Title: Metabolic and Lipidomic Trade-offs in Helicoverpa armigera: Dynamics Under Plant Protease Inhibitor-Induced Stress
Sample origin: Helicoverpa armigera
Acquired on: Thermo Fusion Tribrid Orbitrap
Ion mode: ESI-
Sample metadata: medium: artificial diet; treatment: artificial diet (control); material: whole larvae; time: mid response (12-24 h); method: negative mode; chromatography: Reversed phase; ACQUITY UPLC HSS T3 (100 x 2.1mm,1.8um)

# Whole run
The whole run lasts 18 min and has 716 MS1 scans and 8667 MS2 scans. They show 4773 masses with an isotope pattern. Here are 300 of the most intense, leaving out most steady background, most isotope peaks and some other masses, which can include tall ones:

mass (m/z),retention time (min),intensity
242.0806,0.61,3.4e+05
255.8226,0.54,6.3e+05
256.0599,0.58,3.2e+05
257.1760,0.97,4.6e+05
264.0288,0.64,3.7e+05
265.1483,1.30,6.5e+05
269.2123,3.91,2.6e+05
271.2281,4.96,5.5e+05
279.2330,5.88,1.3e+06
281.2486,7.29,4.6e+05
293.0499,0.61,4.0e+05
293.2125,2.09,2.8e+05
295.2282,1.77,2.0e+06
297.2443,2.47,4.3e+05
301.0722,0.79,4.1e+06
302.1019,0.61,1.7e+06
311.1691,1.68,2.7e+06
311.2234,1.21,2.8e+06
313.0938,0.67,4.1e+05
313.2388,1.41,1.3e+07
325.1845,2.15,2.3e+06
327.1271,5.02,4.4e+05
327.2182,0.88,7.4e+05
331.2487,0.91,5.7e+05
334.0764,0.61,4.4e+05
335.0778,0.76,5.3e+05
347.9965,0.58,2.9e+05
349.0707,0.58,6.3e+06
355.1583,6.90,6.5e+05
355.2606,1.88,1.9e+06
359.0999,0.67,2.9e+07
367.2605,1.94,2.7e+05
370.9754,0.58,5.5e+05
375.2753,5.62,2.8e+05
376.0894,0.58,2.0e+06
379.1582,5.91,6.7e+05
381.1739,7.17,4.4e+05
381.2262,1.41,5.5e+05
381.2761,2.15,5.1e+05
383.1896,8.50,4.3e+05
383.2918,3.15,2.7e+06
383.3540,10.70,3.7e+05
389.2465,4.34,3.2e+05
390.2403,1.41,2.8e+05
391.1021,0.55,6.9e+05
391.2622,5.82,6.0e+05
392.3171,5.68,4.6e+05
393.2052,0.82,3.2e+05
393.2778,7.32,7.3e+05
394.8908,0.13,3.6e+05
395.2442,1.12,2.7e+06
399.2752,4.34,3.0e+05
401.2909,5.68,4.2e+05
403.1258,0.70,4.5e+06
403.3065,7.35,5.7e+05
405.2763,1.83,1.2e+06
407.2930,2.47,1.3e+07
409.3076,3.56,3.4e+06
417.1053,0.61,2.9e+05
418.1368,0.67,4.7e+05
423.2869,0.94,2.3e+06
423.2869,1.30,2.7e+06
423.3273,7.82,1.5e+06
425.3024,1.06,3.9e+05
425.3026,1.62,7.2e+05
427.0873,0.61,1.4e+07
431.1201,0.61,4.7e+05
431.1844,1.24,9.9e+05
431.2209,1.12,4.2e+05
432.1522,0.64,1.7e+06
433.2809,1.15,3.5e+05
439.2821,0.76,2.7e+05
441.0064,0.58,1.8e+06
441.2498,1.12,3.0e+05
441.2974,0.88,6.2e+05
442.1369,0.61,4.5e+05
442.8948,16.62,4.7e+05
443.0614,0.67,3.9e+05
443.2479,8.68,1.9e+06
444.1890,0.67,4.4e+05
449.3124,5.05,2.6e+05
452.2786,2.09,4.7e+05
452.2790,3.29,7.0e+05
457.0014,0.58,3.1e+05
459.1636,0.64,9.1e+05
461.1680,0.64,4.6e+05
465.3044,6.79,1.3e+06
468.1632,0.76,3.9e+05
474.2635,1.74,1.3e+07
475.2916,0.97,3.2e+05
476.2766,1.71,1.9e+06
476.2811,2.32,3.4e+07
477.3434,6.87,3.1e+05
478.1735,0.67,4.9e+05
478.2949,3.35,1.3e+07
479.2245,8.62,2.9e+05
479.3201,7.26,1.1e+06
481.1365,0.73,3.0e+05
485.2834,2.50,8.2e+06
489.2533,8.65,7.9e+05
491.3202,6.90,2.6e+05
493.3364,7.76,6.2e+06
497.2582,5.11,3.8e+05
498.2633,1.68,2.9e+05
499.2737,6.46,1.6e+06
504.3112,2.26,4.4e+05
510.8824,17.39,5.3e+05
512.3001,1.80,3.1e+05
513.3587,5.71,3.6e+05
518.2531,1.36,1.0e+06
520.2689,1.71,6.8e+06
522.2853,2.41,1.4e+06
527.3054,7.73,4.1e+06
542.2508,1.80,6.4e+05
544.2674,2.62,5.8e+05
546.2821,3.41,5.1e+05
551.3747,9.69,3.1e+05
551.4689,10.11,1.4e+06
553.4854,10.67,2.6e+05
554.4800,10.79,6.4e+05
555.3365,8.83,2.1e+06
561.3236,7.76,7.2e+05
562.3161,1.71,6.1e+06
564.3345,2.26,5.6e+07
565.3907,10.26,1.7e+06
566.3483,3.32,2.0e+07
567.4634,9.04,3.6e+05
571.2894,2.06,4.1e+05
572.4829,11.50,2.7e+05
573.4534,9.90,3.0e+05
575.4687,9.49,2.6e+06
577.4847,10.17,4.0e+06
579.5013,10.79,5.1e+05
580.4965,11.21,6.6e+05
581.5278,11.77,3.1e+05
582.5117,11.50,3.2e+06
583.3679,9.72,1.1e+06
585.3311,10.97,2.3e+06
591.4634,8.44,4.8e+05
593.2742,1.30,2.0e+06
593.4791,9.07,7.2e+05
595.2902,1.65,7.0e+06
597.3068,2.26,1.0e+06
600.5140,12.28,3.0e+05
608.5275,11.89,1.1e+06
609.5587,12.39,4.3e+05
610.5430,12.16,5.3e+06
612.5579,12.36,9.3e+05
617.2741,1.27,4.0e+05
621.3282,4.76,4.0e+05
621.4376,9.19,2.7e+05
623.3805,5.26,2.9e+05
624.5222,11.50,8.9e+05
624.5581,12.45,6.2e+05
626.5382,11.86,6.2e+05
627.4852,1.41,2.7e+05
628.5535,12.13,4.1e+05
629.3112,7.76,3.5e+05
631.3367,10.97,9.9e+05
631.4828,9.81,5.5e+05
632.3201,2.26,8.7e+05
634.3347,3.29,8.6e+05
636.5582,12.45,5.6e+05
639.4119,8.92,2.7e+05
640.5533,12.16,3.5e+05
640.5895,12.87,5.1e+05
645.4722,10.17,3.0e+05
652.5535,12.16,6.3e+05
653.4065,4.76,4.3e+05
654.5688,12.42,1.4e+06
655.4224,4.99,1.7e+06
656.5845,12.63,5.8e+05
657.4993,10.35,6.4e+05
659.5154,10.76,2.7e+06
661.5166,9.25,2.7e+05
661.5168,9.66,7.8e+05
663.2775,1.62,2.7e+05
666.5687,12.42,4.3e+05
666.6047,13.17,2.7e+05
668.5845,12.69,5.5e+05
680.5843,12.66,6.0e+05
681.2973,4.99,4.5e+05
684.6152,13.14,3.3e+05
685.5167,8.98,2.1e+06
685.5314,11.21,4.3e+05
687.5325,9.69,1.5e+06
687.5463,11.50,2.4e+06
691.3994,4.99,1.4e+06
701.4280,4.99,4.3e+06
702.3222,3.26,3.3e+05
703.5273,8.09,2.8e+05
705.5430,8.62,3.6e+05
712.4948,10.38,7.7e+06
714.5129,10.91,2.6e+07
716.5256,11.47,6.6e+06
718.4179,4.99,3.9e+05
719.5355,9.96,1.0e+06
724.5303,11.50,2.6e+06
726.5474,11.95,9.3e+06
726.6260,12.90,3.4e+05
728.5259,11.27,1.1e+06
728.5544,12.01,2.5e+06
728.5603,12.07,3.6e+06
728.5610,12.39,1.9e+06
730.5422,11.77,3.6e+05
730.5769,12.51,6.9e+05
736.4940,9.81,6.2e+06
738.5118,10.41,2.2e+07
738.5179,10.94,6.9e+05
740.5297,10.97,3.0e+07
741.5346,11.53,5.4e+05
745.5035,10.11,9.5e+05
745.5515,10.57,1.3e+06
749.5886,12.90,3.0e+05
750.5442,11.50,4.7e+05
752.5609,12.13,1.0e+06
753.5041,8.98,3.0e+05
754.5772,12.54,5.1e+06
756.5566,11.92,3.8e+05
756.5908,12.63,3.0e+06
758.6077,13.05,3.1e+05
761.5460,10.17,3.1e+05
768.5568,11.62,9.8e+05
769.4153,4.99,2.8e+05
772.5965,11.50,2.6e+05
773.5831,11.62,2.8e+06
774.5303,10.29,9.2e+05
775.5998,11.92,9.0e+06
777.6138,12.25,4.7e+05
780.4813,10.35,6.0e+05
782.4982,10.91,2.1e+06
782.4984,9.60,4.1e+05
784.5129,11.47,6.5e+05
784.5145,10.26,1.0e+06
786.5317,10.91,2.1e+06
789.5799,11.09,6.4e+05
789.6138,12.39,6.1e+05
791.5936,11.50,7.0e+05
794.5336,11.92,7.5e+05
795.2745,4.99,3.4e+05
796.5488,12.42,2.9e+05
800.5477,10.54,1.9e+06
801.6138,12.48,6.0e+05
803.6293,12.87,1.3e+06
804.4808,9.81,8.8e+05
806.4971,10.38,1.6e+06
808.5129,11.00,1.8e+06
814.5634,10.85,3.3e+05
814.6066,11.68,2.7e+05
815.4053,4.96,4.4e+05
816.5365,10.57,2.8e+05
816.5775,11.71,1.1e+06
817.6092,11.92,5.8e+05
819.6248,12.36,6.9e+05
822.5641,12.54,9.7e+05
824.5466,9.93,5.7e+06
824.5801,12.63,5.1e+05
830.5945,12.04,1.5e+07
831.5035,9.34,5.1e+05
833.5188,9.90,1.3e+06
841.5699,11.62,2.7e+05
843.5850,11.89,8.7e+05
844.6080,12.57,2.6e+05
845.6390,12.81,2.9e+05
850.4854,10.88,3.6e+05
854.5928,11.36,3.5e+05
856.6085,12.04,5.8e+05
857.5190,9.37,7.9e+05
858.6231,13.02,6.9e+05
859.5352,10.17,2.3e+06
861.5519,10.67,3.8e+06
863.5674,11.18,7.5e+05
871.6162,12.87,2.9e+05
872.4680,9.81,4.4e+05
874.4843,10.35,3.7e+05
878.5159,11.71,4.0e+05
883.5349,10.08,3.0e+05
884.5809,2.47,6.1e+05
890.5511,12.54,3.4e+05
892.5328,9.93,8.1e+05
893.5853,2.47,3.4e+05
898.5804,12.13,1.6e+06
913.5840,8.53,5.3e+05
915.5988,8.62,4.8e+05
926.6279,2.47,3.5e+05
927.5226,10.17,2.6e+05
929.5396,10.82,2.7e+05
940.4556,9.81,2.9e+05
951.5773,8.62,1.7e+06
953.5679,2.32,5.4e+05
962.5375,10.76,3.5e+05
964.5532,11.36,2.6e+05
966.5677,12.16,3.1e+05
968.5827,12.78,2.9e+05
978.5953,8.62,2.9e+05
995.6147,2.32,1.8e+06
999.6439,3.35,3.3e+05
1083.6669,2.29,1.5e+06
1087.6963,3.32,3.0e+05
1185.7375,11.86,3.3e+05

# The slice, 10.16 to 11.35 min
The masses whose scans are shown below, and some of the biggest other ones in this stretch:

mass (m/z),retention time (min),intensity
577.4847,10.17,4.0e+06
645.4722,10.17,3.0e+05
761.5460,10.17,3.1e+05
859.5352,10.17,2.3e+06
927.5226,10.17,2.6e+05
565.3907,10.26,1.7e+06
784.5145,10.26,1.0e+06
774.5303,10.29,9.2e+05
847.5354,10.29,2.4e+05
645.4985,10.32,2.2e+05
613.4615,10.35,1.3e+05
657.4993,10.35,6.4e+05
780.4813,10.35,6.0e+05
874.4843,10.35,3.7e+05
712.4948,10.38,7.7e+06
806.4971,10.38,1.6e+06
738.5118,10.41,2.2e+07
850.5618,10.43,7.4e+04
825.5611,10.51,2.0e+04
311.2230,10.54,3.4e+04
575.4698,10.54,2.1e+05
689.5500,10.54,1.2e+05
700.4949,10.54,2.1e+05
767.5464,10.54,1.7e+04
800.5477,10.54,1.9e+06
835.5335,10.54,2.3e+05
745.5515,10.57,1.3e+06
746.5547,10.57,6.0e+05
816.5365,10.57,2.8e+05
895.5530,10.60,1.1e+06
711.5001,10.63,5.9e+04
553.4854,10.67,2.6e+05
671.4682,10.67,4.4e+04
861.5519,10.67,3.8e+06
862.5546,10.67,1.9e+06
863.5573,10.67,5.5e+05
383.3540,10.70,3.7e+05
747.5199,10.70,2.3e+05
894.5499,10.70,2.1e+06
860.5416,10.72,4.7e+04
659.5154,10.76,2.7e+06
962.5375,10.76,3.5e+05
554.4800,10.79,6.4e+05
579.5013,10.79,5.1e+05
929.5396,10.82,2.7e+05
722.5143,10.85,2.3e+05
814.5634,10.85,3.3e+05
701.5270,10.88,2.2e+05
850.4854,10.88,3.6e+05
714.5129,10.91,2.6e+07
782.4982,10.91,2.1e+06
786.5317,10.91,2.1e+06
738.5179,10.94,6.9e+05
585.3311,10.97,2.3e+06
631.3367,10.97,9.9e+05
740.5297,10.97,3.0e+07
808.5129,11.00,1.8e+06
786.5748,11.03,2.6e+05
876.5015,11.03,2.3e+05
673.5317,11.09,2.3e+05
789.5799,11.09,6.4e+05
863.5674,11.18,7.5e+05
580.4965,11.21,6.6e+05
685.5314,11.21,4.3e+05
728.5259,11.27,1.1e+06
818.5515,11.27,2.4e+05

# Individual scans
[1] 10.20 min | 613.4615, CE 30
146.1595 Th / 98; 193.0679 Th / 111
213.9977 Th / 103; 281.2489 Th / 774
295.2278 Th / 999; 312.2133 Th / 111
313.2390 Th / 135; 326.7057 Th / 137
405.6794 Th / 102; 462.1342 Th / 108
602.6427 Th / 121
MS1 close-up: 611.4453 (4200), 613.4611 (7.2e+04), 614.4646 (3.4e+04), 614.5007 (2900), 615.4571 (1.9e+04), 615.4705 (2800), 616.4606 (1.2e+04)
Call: Ion C36H66ClO5-, likely [M+Cl]- of C36H66O5; structure open. Class: Fatty Acyls. Another ion of the same compound would help confirm this.
Fragment ions: 281.2489 C18H33O2-; 295.2278 C18H31O3-; 313.2390 C18H33O4-

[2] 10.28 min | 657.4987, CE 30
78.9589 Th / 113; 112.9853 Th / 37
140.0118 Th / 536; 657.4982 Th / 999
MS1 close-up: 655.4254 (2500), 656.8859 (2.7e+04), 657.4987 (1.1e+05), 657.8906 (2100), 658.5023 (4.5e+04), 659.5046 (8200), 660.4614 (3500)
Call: Ion C36H70N2O6P-, likely [M-H]- of C36H71N2O6P; structure open. Class: Organic phosphoric acids and derivatives.
Fragment ions: 78.9589 O3P-; 140.0118 C2H7NO4P-; 657.4982 precursor

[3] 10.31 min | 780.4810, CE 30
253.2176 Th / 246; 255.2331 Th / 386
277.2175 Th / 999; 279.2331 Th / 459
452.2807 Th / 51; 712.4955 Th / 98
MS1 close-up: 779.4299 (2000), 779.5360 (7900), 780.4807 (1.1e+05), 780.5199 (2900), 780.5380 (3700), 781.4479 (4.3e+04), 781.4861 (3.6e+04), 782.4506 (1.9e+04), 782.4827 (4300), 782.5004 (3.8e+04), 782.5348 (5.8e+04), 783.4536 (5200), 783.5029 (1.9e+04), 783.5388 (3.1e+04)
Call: [M-H+HCOONa]- of PE 34:3, C39H72NO8P. Another ion of the same compound would help confirm this.
Fragment ions: 253.2176 C16H29O2-; 255.2331 C16H31O2-; 277.2175 C18H29O2-; 279.2331 C18H31O2-

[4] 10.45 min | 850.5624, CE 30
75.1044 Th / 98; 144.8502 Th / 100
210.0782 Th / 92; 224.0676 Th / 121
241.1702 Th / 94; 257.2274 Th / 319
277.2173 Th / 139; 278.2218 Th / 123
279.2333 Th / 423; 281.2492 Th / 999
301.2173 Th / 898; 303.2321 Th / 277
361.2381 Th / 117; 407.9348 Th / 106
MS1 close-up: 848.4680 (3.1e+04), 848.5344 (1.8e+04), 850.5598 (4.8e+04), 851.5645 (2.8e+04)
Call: Ion C47H81NO10P-, likely [M+HCOO]- of C46H80NO8P; structure open.
Fragment ions: 210.0782 C10H12NO4-; 257.2274 C19H29-; 277.2173 C18H29O2-; 279.2333 C18H31O2-; 281.2492 C18H33O2-; 301.2173 C20H29O2-; 303.2321 C20H31O2-; 361.2381 C22H33O4-

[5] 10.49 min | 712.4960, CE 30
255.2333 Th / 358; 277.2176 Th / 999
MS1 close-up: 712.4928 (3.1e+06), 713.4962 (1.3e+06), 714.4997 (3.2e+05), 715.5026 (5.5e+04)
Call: Comes out with scan 3, and together they fit one molecule, C39H72NO8P, as [M-H+HCOONa]- there and [M-H]- here. Level 3: PE 16:0_18:3 | C39H72NO8P | [M-H]-.
Fragment ions: 255.2333 C16H31O2-; 277.2176 C18H29O2-

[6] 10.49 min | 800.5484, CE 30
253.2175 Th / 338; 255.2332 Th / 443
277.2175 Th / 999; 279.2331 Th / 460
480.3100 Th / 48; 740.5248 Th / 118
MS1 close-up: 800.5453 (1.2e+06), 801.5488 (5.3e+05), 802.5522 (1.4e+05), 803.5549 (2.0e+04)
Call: PC 34:3, C42H78NO8P, [M+HCOO]-; phosphatidylcholine by its class-specific fragments.
Fragment ions: 253.2175 C16H29O2-; 255.2332 C16H31O2-; 277.2175 C18H29O2-; 279.2331 C18H31O2-; 480.3100 C23H47NO7P-; 740.5248 C41H75NO8P- (loss of C2H4O2)

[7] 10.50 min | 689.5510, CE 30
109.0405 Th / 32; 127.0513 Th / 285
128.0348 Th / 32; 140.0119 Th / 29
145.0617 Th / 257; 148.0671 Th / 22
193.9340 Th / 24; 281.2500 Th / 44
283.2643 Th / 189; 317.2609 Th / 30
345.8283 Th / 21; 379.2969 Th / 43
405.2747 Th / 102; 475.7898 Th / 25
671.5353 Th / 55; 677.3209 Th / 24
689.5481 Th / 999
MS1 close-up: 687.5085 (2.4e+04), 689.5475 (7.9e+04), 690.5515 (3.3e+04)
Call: Best ion formula, uncertain: C41H73N2O6-.
Fragment ions: 109.0405 C5H5N2O-; 127.0513 C5H7N2O2-; 128.0348 C5H6NO3-; 140.0119 C6H4O4-•; 145.0617 C5H9N2O3-; 281.2500 C18H33O2-; 283.2643 C18H35O2-; 317.2609 C20H33N2O-; 379.2969 C22H39N2O3-; 405.2747 C23H37N2O4-; 671.5353 C41H71N2O5- (loss of H2O); 689.5481 precursor

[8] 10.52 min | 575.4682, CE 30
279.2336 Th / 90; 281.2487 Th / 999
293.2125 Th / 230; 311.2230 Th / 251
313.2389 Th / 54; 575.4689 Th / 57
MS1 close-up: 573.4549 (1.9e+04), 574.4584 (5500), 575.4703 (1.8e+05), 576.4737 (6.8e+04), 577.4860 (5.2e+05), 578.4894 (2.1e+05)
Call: Composition C34H64NaO5-; not identified further. Another ion of the same compound would help confirm this.
Fragment ions: 279.2336 C18H31O2-; 281.2487 C18H33O2-; 293.2125 C18H29O3-; 311.2230 C18H31O4-; 313.2389 C18H33O4-; 575.4689 precursor

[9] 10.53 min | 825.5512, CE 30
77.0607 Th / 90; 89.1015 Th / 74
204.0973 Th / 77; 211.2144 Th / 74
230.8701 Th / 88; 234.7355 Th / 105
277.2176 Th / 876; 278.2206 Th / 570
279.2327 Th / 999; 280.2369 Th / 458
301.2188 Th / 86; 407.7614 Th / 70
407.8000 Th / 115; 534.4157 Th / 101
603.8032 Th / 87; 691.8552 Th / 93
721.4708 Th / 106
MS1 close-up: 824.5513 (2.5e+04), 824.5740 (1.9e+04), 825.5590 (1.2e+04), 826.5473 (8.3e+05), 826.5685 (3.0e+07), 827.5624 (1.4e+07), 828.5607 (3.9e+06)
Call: [M+HCOO]- of PC 36:5, C44H78NO8P. What was isolated is the M+1 isotope of that ion. The spectrum may be mixed.

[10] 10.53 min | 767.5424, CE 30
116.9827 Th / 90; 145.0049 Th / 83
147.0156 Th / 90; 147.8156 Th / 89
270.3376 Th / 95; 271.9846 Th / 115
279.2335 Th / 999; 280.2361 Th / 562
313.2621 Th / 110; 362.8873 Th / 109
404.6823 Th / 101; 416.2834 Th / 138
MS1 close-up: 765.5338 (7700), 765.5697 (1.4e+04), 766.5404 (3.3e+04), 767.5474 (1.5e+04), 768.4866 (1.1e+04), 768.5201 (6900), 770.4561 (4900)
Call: Likely the lipid PE 38:4 (C43H78NO8P, [M-H]-). What was isolated is the M+1 isotope of that ion.

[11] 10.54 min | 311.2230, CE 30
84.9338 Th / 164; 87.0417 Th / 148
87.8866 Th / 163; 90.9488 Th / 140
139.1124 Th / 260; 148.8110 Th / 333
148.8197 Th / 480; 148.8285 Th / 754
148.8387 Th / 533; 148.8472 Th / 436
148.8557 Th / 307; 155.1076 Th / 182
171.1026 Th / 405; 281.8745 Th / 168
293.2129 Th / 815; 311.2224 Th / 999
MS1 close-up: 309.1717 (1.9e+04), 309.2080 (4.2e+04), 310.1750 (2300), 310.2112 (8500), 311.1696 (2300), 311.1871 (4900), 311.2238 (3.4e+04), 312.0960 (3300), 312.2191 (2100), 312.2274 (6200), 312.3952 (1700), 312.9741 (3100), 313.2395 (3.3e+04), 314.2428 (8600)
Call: Composition C18H31O4-; not identified further. Possibly formed in the source. Some main peaks are unassigned, so the spectrum may be mixed.

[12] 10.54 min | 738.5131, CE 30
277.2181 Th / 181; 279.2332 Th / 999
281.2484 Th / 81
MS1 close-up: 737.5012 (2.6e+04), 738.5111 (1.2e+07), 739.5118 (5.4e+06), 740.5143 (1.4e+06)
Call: Level 3: PE 18:2_18:2 | C41H74NO8P | [M-H]-.
Fragment ions: 277.2181 C18H29O2-; 279.2332 C18H31O2-; 281.2484 C18H33O2-

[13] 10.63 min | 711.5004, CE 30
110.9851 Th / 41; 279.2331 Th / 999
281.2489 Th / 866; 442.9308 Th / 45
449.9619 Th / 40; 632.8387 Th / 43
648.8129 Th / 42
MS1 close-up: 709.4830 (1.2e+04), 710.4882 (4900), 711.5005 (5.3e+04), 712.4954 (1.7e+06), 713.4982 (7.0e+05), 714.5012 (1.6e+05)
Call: Ion C40H72O8P-, likely [M-H]- of C40H73O8P; structure open. Class: Glycerophospholipids.
Fragment ions: 110.9851 CH4O4P-; 279.2331 C18H31O2-; 281.2489 C18H33O2-
Ranked candidates for C40H73O8P [M-H]-: CCCCCC=CCC=CCCCCCCCC(=O)OCC(COP(=O)(O)OC)OC(=O)CCCCCCCC=CCCCCCCCC (in silico), p=0.10; CCCCCC=CCC=CCCCCCCCCCC(=O)OC(COC(=O)CCCCCCCC=CCCCCCC)COP(=O)(O)OC, p=0.04; CCCCCC=CCC=CCCCCCCCC(=O)OC(COC(=O)CCCCCCCC=CCCCCCCC)COP(=O)(O)OCC, p=0.03; not listed, p=0.83

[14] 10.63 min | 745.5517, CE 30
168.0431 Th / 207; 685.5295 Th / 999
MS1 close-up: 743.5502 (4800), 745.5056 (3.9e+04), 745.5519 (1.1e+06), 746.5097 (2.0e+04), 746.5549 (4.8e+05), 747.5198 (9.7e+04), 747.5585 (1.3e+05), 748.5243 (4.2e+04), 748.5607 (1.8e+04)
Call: sphingomyelin; SM 34:2;O2; C39H77N2O6P; [M+HCOO]-.
Fragment ions: 168.0431 C4H11NO4P-; 685.5295 C38H74N2O6P- (loss of C2H4O2)

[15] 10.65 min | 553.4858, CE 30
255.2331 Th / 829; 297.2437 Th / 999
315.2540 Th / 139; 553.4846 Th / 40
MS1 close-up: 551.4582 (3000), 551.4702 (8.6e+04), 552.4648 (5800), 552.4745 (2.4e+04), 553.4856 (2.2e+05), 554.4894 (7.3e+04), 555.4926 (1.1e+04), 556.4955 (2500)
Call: Composition C34H65O5-; not identified further. Class: Fatty Acyls.
Fragment ions: 255.2331 C16H31O2-; 297.2437 C18H33O3-; 315.2540 C18H35O4-; 553.4846 precursor

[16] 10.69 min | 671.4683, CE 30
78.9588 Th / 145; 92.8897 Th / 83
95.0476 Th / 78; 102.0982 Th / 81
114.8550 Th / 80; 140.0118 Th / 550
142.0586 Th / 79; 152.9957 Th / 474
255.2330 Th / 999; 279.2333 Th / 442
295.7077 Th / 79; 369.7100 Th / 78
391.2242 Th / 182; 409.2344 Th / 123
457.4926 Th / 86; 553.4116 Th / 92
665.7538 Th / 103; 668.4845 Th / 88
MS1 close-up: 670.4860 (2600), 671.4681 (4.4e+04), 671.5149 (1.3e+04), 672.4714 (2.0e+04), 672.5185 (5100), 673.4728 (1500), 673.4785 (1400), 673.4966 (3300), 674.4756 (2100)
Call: phosphatidic acid; PA 16:0_18:2; C37H69O8P; [M-H]-.
Fragment ions: 78.9588 O3P-; 140.0118 C6H4O4-•; 152.9957 C3H6O5P-; 255.2330 C16H31O2-; 279.2333 C18H31O2-; 391.2242 C19H36O6P-; 409.2344 C19H38O7P-

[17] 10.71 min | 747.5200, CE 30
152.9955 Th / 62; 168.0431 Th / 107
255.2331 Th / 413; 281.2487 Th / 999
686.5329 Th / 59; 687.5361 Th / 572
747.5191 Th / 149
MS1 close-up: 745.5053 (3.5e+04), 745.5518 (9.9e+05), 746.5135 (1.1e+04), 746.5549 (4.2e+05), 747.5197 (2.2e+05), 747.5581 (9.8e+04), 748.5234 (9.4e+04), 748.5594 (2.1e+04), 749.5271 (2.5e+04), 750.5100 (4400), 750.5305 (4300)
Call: [M-H]- of PG 16:0_18:1, C40H77O10P (rule-based lipid annotation). Double-bond positions are not determined.
Fragment ions: 152.9955 C3H6O5P-; 168.0431 C8H8O4-•; 255.2331 C16H31O2-; 281.2487 C18H33O2-; 747.5191 precursor

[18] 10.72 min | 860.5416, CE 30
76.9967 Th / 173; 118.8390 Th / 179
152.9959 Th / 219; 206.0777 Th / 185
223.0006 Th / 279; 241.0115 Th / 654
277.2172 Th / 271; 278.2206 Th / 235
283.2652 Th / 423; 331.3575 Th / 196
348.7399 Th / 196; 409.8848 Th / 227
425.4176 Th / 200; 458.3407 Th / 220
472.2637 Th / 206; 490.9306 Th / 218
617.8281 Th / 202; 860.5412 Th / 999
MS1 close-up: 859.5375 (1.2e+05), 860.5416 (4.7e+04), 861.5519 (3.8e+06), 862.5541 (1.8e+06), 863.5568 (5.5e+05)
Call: Best ion formula, uncertain: C45H80O13P-. What was isolated is the M+1 isotope of that ion.

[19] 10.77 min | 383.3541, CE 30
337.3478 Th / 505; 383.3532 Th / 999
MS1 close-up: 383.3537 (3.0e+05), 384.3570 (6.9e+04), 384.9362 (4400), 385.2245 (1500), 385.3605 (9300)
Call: Composition C24H47O3-; not identified further. Class: Fatty Acyls.
Fragment ions: 337.3478 C23H45O- (loss of CH2O2); 383.3532 precursor

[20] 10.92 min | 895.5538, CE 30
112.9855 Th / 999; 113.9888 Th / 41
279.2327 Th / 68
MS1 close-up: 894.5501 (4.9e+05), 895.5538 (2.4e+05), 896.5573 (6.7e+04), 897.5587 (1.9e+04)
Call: Best ion formula, uncertain: C45H84O15P-. Another ion of the same compound would help confirm this. Some main peaks are unassigned, so the spectrum may be mixed.

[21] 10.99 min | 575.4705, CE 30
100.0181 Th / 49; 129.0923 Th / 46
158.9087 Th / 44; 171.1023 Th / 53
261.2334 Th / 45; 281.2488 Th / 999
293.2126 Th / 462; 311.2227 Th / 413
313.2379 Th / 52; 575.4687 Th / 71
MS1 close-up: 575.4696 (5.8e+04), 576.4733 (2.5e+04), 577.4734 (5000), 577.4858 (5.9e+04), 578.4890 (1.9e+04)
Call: Best ion formula, uncertain: C36H63O5-. Class: Fatty Acyls.
Fragment ions: 129.0923 C7H13O2-; 171.1023 C9H15O3-; 281.2488 C18H33O2-; 293.2126 C18H29O3-; 311.2227 C18H31O4-; 313.2379 C18H33O4-; 575.4687 precursor

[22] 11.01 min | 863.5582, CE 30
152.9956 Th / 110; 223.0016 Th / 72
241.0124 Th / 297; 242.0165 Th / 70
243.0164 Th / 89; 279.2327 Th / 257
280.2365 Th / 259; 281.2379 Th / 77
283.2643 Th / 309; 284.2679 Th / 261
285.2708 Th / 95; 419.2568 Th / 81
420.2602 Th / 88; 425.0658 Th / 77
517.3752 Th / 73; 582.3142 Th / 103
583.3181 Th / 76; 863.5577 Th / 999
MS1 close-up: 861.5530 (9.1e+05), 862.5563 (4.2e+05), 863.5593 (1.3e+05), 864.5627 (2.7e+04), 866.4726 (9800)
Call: Best ion formula, uncertain: C45H82O13P-. What was isolated is the M+2 isotope of that ion.

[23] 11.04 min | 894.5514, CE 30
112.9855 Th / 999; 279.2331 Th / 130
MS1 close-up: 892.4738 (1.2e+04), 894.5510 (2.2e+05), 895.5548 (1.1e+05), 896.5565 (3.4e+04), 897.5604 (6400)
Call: Best ion formula, uncertain: C48H81NO12P-. Some main peaks are unassigned, so the spectrum may be mixed.

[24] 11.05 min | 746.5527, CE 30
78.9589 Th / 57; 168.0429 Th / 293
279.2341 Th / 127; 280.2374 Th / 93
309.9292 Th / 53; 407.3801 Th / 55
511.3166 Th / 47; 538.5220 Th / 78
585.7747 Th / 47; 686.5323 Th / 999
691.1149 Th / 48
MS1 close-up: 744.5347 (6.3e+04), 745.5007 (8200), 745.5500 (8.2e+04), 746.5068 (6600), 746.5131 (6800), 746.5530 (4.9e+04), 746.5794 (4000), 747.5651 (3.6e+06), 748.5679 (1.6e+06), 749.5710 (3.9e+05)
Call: Best ion formula, uncertain: C40H78N2O8P-. What was isolated is the M+1 isotope of that ion.

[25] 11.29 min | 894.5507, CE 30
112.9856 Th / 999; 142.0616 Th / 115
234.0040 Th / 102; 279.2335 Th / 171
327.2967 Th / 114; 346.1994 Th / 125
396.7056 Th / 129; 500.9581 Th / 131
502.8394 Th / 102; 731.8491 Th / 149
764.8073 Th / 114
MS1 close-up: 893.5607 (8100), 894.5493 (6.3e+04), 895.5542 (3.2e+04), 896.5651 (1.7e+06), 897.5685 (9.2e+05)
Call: Best ion formula, uncertain: C48H81NO12P-. Some main peaks are unassigned, so the spectrum may be mixed.

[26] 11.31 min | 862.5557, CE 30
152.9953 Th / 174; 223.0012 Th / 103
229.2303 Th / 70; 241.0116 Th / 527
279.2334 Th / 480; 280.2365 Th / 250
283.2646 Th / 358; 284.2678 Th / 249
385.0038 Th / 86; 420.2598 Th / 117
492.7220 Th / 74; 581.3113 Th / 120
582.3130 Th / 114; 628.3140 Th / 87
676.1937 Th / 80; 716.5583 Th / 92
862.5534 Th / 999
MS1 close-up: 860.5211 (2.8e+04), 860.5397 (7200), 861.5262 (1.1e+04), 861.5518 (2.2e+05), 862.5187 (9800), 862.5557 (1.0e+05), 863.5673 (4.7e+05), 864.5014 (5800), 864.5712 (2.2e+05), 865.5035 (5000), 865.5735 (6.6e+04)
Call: Likely the lipid PI 36:2 (C45H83O13P, [M-H]-). What was isolated is the M+1 isotope of that ion.

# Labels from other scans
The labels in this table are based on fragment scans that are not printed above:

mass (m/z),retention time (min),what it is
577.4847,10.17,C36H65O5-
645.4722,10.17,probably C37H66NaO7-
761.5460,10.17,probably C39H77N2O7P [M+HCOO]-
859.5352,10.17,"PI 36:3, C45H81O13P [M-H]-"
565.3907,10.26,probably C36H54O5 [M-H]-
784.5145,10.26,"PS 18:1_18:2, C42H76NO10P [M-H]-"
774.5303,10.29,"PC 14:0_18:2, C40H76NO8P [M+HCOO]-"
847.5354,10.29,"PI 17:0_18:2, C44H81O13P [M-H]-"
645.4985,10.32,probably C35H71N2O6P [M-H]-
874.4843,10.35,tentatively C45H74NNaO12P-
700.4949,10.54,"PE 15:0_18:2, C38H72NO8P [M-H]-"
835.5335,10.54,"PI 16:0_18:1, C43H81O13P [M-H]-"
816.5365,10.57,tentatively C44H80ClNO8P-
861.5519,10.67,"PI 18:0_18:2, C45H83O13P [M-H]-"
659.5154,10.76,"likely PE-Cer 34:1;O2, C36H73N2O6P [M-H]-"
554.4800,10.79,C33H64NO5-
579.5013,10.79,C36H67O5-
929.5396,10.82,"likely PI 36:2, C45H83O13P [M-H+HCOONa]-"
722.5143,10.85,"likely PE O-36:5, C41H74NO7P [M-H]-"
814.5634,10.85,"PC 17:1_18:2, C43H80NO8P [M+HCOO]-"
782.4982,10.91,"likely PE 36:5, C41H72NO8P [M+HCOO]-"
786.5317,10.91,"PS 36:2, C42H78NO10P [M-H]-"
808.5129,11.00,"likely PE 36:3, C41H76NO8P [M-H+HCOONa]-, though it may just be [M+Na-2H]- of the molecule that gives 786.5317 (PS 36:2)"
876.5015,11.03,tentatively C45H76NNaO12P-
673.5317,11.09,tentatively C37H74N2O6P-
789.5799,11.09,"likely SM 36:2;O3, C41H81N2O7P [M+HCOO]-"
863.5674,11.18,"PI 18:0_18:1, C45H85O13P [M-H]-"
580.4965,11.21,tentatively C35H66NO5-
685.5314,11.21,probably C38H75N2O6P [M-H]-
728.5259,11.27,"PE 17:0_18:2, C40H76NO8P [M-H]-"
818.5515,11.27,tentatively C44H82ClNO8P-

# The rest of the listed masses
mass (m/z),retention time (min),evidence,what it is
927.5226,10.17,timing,probably [M-H+HCOONa]- of the molecule that gives 859.5352 (PI 36:3)
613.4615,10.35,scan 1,probably C36H66O5 [M+Cl]-
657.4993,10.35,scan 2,probably C36H71N2O6P [M-H]-
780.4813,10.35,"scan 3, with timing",probably [M-H+HCOONa]- of the molecule that gives 712.4948 (PE 16:0_18:3)
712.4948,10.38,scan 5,"PE 16:0_18:3, C39H72NO8P [M-H]-"
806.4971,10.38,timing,probably [M-H+HCOONa]- of the molecule that gives 738.5118 (PE 18:2_18:2)
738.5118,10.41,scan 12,"PE 18:2_18:2, C41H74NO8P [M-H]-"
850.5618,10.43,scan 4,probably C46H80NO8P [M+HCOO]-
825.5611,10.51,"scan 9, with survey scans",probably an isotope peak of 824.5558
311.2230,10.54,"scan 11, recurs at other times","probably C18H31O4- (the spectrum may be mixed) (perhaps background, or a peak's tail)"
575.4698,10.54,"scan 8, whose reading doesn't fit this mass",unknown
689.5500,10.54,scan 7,tentatively C41H73N2O6-
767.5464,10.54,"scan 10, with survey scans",probably an isotope peak of 766.5413
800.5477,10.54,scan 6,"PC 34:3, C42H78NO8P [M+HCOO]-"
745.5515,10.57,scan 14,"SM 34:2;O2, C39H77N2O6P [M+HCOO]-"
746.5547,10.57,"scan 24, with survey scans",probably an isotope peak of 745.5515
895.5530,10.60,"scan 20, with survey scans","probably an isotope peak of 894.5499, and not the ion that its scan alone suggests"
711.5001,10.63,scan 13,probably C40H73O8P [M-H]-
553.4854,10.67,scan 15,C34H65O5-
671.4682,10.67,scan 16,"PA 16:0_18:2, C37H69O8P [M-H]-"
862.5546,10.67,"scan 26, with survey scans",probably an isotope peak of 861.5519
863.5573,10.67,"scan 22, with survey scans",probably an isotope peak of 861.5519
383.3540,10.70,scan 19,C24H47O3-
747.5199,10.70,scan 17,"PG 16:0_18:1 or its isomer BMP, C40H77O10P [M-H]-"
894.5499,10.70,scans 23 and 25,tentatively C48H81NO12P- (the spectrum may be mixed)
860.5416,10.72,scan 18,perhaps an isotope peak of C45H80O13P-
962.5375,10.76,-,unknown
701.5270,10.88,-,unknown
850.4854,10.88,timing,probably [M+HCOO+HCOONa]- of the molecule that gives 782.4982 (likely PE 36:5)
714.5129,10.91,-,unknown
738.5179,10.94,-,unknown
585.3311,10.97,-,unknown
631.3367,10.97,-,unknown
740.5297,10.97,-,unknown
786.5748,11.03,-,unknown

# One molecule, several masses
- At 10.17 min, 2 masses probably come from one molecule, PI 36:3 (C45H81O13P): 859.5352 [M-H]- and 927.5226 [M-H+HCOONa]-.
- At 10.38 min, 2 masses probably come from one molecule, PE 16:0_18:3 (C39H72NO8P): 712.4948 [M-H]- and 780.4813 [M-H+HCOONa]-.
- At 10.41 min, 2 masses probably come from one molecule, PE 18:2_18:2 (C41H74NO8P): 738.5118 [M-H]- and 806.4971 [M-H+HCOONa]-.
- At 10.91 min, 2 masses probably come from one molecule, likely PE 36:5 (C41H72NO8P): 782.4982 [M+HCOO]- and 850.4854 [M+HCOO+HCOONa]-.